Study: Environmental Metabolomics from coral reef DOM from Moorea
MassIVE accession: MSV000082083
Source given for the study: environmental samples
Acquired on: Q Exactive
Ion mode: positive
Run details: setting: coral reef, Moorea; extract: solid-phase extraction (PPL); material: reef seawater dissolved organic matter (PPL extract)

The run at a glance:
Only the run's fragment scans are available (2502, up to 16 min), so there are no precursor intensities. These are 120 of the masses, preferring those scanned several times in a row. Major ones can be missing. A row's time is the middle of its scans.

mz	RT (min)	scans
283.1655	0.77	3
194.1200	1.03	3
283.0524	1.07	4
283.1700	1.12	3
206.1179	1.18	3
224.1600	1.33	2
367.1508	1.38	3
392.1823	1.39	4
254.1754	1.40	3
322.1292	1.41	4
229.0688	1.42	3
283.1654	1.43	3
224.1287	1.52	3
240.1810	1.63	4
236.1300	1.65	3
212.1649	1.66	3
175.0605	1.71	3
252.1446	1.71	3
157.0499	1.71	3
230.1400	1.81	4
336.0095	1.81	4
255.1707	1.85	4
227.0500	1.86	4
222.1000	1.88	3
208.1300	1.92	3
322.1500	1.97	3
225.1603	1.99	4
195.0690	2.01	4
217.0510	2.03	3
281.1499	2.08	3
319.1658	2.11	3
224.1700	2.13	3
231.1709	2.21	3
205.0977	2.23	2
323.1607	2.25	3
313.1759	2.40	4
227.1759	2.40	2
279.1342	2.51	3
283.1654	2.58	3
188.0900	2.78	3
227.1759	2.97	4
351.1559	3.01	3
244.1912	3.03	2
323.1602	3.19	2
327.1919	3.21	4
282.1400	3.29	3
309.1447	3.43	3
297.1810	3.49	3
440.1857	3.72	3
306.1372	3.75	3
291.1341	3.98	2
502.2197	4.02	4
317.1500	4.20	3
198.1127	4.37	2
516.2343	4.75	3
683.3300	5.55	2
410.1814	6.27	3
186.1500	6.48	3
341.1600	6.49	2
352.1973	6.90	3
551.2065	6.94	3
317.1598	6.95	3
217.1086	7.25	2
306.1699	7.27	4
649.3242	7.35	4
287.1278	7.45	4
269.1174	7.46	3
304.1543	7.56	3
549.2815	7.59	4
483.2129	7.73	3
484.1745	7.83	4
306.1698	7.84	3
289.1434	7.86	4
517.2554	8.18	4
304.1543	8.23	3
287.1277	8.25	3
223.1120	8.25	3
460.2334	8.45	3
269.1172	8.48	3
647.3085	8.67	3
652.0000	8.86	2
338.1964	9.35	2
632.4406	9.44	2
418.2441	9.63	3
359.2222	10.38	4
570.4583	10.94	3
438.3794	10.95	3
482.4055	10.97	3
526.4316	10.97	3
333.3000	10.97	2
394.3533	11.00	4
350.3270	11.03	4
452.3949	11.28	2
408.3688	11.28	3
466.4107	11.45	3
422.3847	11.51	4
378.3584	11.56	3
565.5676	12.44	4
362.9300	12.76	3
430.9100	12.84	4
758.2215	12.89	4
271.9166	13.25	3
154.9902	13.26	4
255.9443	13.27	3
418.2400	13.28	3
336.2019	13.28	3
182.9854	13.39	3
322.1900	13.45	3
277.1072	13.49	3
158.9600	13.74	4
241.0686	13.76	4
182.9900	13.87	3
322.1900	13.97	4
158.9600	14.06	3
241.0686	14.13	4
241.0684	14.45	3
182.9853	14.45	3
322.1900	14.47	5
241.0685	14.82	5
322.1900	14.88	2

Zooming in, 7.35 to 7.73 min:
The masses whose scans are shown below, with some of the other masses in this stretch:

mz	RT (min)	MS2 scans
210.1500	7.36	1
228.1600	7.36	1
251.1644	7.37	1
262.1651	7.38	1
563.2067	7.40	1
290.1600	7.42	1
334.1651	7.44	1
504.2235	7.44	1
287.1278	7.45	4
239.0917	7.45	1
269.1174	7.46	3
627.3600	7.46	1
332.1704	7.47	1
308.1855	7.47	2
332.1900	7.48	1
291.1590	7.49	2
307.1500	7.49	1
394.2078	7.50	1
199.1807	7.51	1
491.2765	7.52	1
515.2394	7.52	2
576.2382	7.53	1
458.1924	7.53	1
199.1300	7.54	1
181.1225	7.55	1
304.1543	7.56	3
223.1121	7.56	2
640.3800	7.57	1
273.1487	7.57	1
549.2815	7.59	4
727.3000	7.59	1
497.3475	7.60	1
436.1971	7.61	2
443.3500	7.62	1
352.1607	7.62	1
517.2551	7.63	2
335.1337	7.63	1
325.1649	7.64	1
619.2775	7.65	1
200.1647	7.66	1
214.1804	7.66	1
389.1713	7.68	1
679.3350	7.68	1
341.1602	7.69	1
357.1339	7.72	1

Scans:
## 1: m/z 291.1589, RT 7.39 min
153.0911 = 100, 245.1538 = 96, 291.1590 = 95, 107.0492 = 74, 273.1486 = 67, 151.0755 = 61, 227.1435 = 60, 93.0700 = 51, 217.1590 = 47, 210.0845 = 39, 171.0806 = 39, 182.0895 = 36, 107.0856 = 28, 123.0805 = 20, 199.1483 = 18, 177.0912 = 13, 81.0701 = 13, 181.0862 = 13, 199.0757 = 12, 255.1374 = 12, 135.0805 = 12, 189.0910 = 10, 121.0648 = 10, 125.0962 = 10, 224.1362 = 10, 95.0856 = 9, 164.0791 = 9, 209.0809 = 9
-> Composition C17H23O4+; not identified further.
Peak assignments:
  81.0701 C6H9+
  93.0700 C7H9+
  95.0856 C7H11+
  107.0492 C7H7O+
  107.0856 C8H11+
  121.0648 C8H9O+
  123.0805 C8H11O+
  125.0962 C8H13O+
  135.0805 C9H11O+
  151.0755 C9H11O2+
  153.0911 C9H13O2+
  171.0806 C12H11O+
  177.0912 C11H13O2+
  181.0862 C10H13O3+
  189.0910 C12H13O2+
  199.1483 C15H19+
  209.0809 C11H13O4+
  217.1590 C15H21O+
  227.1435 C16H19O+
  245.1538 C16H21O2+
  255.1374 C17H19O2+
  273.1486 C17H21O3+
  291.1590 C17H23O4+ (precursor)

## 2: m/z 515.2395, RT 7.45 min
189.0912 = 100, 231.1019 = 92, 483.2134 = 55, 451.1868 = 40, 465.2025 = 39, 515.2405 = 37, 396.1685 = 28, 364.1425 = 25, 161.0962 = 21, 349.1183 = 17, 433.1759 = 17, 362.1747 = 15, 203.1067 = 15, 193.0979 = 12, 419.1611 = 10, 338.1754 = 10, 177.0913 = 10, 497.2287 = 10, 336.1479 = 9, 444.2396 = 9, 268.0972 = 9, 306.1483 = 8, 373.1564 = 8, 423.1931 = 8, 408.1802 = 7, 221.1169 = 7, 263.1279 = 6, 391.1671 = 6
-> Best ion formula, uncertain: C27H35N2O8+.
Peak assignments:
  161.0962 C11H13O+
  177.0913 C11H13O2+
  189.0912 C12H13O2+
  193.0979 C10H13N2O2+
  203.1067 C13H15O2+
  221.1169 C13H17O3+
  231.1019 C14H15O3+
  263.1279 C15H19O4+
  268.0972 C16H14NO3+
  306.1483 C20H20NO2+
  338.1754 C21H24NO3+
  362.1747 C23H24NO3+
  364.1425 C21H20N2O4+•
  396.1685 C22H24N2O5+•
  408.1802 C24H26NO5+
  419.1611 C24H23N2O5+
  423.1931 C24H27N2O5+
  433.1759 C25H25N2O5+
  444.2396 C25H34NO6+
  451.1868 C25H27N2O6+
  465.2025 C26H29N2O6+
  483.2134 C26H31N2O7+
  497.2287 C27H33N2O7+
  515.2405 C27H35N2O8+ (precursor)

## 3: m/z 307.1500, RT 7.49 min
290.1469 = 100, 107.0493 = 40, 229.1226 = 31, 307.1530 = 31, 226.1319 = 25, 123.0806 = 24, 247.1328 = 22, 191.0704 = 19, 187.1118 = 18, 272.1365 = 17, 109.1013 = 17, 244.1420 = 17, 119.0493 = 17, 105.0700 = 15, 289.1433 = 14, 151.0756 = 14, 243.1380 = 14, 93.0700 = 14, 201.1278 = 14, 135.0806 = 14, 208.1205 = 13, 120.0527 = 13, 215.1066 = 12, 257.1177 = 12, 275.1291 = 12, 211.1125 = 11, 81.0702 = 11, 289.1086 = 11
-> By mass alone: 151.0756 C9H11O2+, 135.0806 C9H11O+, 123.0806 C8H11O+, 109.1013 C8H13+, 107.0493 C7H7O+, 105.0700 C8H9+, 93.0700 C7H9+, 81.0702 C6H9+. No confident formula. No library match.

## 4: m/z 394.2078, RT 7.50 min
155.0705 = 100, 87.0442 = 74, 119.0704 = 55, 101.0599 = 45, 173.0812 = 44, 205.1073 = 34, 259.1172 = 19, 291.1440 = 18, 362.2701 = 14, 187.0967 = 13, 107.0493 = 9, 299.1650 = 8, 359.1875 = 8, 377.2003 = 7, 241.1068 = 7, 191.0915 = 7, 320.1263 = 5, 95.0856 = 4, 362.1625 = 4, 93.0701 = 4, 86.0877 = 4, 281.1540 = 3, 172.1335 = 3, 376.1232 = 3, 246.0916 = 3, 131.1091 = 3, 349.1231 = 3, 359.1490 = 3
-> Ion C17H32NO9+, likely [M+NH4]+ of C17H28O9; structure open. Likely class: Carboxylic acids and derivatives.
Peak assignments:
  87.0442 C4H7O2+
  93.0701 C7H9+
  95.0856 C7H11+
  101.0599 C5H9O2+
  107.0493 C7H7O+
  119.0704 C5H11O3+
  155.0705 C8H11O3+
  173.0812 C8H13O4+
  187.0967 C9H15O4+
  191.0915 C8H15O5+
  205.1073 C9H17O5+
  259.1172 C12H19O6+
  291.1440 C13H23O7+

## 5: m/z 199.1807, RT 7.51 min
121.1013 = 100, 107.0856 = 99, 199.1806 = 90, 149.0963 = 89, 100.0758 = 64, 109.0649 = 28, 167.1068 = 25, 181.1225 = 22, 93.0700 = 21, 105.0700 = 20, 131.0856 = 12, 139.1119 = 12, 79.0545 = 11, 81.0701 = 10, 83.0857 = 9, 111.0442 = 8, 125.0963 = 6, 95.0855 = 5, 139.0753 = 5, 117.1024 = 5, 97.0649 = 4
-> Ion C11H23N2O+, likely [M+H]+ of C11H22N2O; structure open.
Peak assignments:
  79.0545 C6H7+
  81.0701 C6H9+
  83.0857 C6H11+
  93.0700 C7H9+
  95.0855 C7H11+
  100.0758 C5H10NO+
  105.0700 C8H9+
  107.0856 C8H11+
  109.0649 C7H9O+
  117.1024 C5H13N2O+
  121.1013 C9H13+
  125.0963 C8H13O+
  139.1119 C9H15O+
  199.1806 C11H23N2O+ (precursor)

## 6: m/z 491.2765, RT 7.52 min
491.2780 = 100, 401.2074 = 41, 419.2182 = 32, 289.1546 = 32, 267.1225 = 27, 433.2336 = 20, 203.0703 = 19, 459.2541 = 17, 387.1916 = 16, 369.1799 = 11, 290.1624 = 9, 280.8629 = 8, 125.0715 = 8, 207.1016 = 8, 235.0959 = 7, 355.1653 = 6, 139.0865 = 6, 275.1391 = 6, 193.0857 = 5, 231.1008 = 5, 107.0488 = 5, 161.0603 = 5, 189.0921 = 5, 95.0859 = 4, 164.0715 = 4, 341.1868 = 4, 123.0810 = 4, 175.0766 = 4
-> By mass alone: 139.0865 C7H11N2O+, 125.0715 C6H9N2O+, 123.0810 C8H11O+, 107.0488 C7H7O+, 95.0859 C7H11+. No confident formula. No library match.

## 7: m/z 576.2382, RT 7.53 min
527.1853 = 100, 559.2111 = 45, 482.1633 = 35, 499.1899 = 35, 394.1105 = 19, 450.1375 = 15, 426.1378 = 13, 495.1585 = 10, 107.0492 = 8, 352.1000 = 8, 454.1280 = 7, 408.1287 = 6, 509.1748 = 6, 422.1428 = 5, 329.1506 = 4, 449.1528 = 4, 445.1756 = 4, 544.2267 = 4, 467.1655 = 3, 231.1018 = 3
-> Neutral losses: NH3 to 559.2111. By mass alone: 107.0492 C7H7O+. No confident formula. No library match.

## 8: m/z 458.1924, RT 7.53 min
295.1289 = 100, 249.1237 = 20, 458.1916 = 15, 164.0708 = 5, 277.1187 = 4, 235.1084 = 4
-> Composition C23H28N3O7+; not identified further.
Peak assignments:
  164.0708 C9H10NO2+
  235.1084 C12H15N2O3+
  249.1237 C13H17N2O3+
  277.1187 C14H17N2O4+
  295.1289 C14H19N2O5+
  458.1916 C23H28N3O7+ (precursor)

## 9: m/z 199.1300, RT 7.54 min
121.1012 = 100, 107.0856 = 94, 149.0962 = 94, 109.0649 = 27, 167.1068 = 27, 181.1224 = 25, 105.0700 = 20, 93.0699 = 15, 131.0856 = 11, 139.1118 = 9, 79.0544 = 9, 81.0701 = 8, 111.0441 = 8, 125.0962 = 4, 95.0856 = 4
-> No confident formula. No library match.

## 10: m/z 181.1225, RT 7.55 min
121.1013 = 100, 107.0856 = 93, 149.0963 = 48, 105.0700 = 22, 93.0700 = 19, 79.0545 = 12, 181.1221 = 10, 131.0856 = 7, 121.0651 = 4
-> Composition C11H17O2+; not identified further.
Peak assignments:
  79.0545 C6H7+
  93.0700 C7H9+
  105.0700 C8H9+
  107.0856 C8H11+
  121.0651 C8H9O+
  121.1013 C9H13+
  131.0856 C10H11+
  149.0963 C10H13O+
  181.1221 C11H17O2+ (precursor)

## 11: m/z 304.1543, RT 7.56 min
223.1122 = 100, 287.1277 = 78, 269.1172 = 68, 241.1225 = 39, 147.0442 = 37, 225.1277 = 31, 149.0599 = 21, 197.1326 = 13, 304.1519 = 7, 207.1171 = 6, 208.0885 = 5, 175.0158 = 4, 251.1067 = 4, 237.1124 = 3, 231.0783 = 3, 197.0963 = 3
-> Ion C17H22NO4+, likely [M+NH4]+ of C17H18O4; structure open.
Peak assignments:
  147.0442 C9H7O2+
  149.0599 C9H9O2+
  197.1326 C15H17+
  207.1171 C16H15+
  223.1122 C16H15O+
  225.1277 C16H17O+
  241.1225 C16H17O2+
  269.1172 C17H17O3+
  287.1277 C17H19O4+
  304.1519 C17H22NO4+ (precursor)

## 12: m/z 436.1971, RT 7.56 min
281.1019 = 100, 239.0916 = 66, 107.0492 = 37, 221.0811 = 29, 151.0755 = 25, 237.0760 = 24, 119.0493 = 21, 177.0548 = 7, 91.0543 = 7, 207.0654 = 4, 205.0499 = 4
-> Ion C22H30NO8+, likely [M+NH4]+ of C22H26O8; structure open.
Peak assignments:
  91.0543 C7H7+
  107.0492 C7H7O+
  119.0493 C8H7O+
  151.0755 C9H11O2+
  177.0548 C10H9O3+
  205.0499 C11H9O4+
  207.0654 C11H11O4+
  221.0811 C12H13O4+
  237.0760 C12H13O5+
  239.0916 C12H15O5+
  281.1019 C14H17O6+

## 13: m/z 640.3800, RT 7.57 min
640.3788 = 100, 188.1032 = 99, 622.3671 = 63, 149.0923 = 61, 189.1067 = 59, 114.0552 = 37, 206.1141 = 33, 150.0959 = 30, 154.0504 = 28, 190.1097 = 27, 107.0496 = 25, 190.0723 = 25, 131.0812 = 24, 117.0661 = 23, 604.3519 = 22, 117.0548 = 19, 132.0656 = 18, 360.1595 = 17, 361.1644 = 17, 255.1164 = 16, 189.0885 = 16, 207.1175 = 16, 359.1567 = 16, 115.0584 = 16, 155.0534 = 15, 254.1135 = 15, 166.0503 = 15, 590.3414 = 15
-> By mass alone: 154.0504 C7H8NO3+, 149.0923 C5H13N2O3+, 132.0656 C5H10NO3+, 131.0812 C5H11N2O2+, 117.0661 C4H9N2O2+, 117.0548 C5H9O3+, 114.0552 C5H8NO2+, 107.0496 C7H7O+. No confident formula. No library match.

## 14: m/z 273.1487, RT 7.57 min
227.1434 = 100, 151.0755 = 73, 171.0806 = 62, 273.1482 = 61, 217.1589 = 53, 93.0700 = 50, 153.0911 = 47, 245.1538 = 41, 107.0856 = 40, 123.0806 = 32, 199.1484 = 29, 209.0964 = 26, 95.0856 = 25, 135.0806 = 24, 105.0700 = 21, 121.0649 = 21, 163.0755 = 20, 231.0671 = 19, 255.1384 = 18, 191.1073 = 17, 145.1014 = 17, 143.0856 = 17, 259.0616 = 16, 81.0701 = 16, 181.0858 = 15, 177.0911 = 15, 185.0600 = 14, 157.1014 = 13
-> Composition C17H21O3+; not identified further.
Peak assignments:
  81.0701 C6H9+
  93.0700 C7H9+
  95.0856 C7H11+
  105.0700 C8H9+
  107.0856 C8H11+
  121.0649 C8H9O+
  123.0806 C8H11O+
  135.0806 C9H11O+
  143.0856 C11H11+
  145.1014 C11H13+
  151.0755 C9H11O2+
  153.0911 C9H13O2+
  157.1014 C12H13+
  163.0755 C10H11O2+
  171.0806 C12H11O+
  177.0911 C11H13O2+
  181.0858 C10H13O3+
  185.0600 C12H9O2+
  191.1073 C12H15O2+
  199.1484 C15H19+
  209.0964 C15H13O+
  217.1589 C15H21O+
  227.1434 C16H19O+
  245.1538 C16H21O2+
  255.1384 C17H19O2+
  273.1482 C17H21O3+ (precursor)

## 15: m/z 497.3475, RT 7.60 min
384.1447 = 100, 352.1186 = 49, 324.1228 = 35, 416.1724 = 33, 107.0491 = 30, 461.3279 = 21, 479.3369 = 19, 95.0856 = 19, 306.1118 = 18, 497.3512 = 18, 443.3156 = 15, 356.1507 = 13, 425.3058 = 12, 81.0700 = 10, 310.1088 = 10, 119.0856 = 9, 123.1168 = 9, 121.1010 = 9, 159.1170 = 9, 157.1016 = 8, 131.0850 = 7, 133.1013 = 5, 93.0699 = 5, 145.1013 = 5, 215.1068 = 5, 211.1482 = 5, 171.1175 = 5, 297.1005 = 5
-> Best ion formula, uncertain: C28H49O7+. Some main peaks are unassigned, so the spectrum may be mixed.

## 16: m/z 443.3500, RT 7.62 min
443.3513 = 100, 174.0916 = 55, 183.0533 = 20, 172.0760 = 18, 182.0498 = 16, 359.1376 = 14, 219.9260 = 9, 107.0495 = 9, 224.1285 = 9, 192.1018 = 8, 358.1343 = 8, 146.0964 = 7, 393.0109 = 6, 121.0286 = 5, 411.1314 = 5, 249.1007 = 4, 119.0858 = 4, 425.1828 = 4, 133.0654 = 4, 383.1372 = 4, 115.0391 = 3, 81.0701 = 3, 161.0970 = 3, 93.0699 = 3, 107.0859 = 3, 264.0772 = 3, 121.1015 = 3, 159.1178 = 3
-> By mass alone: 146.0964 C10H12N+, 121.1015 C9H13+, 119.0858 C9H11+, 115.0391 C5H7O3+, 107.0859 C8H11+, 107.0495 C7H7O+, 93.0699 C7H9+, 81.0701 C6H9+. No confident formula. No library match.

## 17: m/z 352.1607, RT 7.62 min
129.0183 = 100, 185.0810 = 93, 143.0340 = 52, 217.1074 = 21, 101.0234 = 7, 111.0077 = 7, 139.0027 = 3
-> [M+NH4]+ of C14H22O9; a weak lead is CCCCOC(=O)COC(=O)CC(O)(CC(=O)OC)C(=O)OC or something close to it. Likely class: Carboxylic acids and derivatives.
Peak assignments:
  101.0234 C4H5O3+
  111.0077 C5H3O3+
  129.0183 C5H5O4+
  143.0340 C6H7O4+
  185.0810 C9H13O4+
  217.1074 C10H17O5+

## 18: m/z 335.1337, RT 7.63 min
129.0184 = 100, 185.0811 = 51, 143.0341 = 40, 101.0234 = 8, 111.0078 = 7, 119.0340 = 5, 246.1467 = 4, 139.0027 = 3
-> Appears at about the same time as scan 17, and the two masses fit one molecule, C14H22O9, as [M+NH4]+ there and [M+H]+ here. So this ion is probably C14H23O9+.
Peak assignments:
  101.0234 C4H5O3+
  111.0078 C5H3O3+
  119.0340 C4H7O4+
  129.0184 C5H5O4+
  143.0341 C6H7O4+
  185.0811 C9H13O4+

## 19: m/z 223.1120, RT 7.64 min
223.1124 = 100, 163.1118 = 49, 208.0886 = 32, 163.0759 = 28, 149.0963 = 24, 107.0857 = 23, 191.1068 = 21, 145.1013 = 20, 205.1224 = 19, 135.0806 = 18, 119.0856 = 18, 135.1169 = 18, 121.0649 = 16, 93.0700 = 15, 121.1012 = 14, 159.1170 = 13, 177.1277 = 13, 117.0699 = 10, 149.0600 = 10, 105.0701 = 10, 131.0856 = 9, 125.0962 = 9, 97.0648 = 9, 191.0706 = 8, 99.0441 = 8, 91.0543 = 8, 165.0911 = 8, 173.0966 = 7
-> Composition C16H15O+; not identified further.

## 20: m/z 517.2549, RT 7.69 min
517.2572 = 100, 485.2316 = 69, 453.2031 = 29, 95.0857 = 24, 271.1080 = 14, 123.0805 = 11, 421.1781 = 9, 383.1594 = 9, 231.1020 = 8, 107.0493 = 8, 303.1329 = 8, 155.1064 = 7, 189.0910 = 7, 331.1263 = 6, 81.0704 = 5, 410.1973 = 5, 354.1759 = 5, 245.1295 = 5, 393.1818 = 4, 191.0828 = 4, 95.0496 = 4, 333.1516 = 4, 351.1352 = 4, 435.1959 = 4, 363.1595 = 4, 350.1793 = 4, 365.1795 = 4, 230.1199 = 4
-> By mass alone: 155.1064 C9H15O2+, 123.0805 C8H11O+, 107.0493 C7H7O+, 95.0857 C7H11+, 95.0496 C6H7O+, 81.0704 C6H9+. No confident formula. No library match.

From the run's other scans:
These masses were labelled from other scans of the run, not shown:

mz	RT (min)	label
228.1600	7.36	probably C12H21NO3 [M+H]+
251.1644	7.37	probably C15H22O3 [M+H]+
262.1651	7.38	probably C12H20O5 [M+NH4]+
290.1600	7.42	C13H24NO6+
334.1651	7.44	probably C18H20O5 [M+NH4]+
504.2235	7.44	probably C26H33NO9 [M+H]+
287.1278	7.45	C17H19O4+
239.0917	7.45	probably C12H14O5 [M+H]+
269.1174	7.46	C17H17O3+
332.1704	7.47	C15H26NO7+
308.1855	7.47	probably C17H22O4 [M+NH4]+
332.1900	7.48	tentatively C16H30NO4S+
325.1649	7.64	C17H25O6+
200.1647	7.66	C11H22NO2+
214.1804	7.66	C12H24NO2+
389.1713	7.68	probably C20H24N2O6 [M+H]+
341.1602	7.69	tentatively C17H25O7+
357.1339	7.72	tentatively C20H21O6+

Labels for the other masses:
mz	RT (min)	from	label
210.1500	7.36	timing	probably [M+H-H2O]+ of the molecule that gives 228.1600 (C12H21NO3)
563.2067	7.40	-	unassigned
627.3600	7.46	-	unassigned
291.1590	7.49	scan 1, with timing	probably [M+H]+ of the molecule that gives 308.1855 (C17H22O4)
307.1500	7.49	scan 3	unassigned
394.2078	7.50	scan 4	probably C17H28O9 [M+NH4]+
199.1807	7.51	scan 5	probably C11H22N2O [M+H]+
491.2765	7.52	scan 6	unassigned
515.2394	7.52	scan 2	tentatively C27H35N2O8+
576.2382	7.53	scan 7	unassigned
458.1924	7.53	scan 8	C23H28N3O7+
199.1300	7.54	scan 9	unassigned
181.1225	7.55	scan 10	C11H17O2+
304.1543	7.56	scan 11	probably C17H18O4 [M+NH4]+
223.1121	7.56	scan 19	probably C16H15O+
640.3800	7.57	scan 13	unassigned
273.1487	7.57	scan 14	C17H21O3+
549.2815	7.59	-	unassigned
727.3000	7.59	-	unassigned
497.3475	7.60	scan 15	tentatively C28H49O7+ (the spectrum may be mixed)
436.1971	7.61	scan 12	probably C22H26O8 [M+NH4]+
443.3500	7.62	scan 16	unassigned
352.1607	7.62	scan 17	tentatively CCCCOC(=O)COC(=O)CC(O)(CC(=O)OC)C(=O)OC or an isomer, C14H22O9 [M+NH4]+, usually a lab contaminant
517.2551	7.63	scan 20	unassigned
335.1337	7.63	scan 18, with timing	probably [M+H]+ of the molecule that gives 352.1607 (tentatively CCCCOC(=O)COC(=O)CC(O)(CC(=O)OC)C(=O)OC or an isomer), usually a lab contaminant
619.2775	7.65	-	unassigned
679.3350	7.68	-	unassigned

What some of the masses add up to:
- At 7.36 min, 2 masses probably come from one molecule, C12H21NO3: 228.1600 [M+H]+ and 210.1500 [M+H-H2O]+.
- At 7.47 min, 2 masses probably come from one molecule, C17H22O4: 308.1855 [M+NH4]+ and 291.1590 [M+H]+.
- At 7.62 min, 2 masses probably come from one molecule, tentatively CCCCOC(=O)COC(=O)CC(O)(CC(=O)OC)C(=O)OC or an isomer (C14H22O9), usually a lab contaminant: 352.1607 [M+NH4]+ and 335.1337 [M+H]+.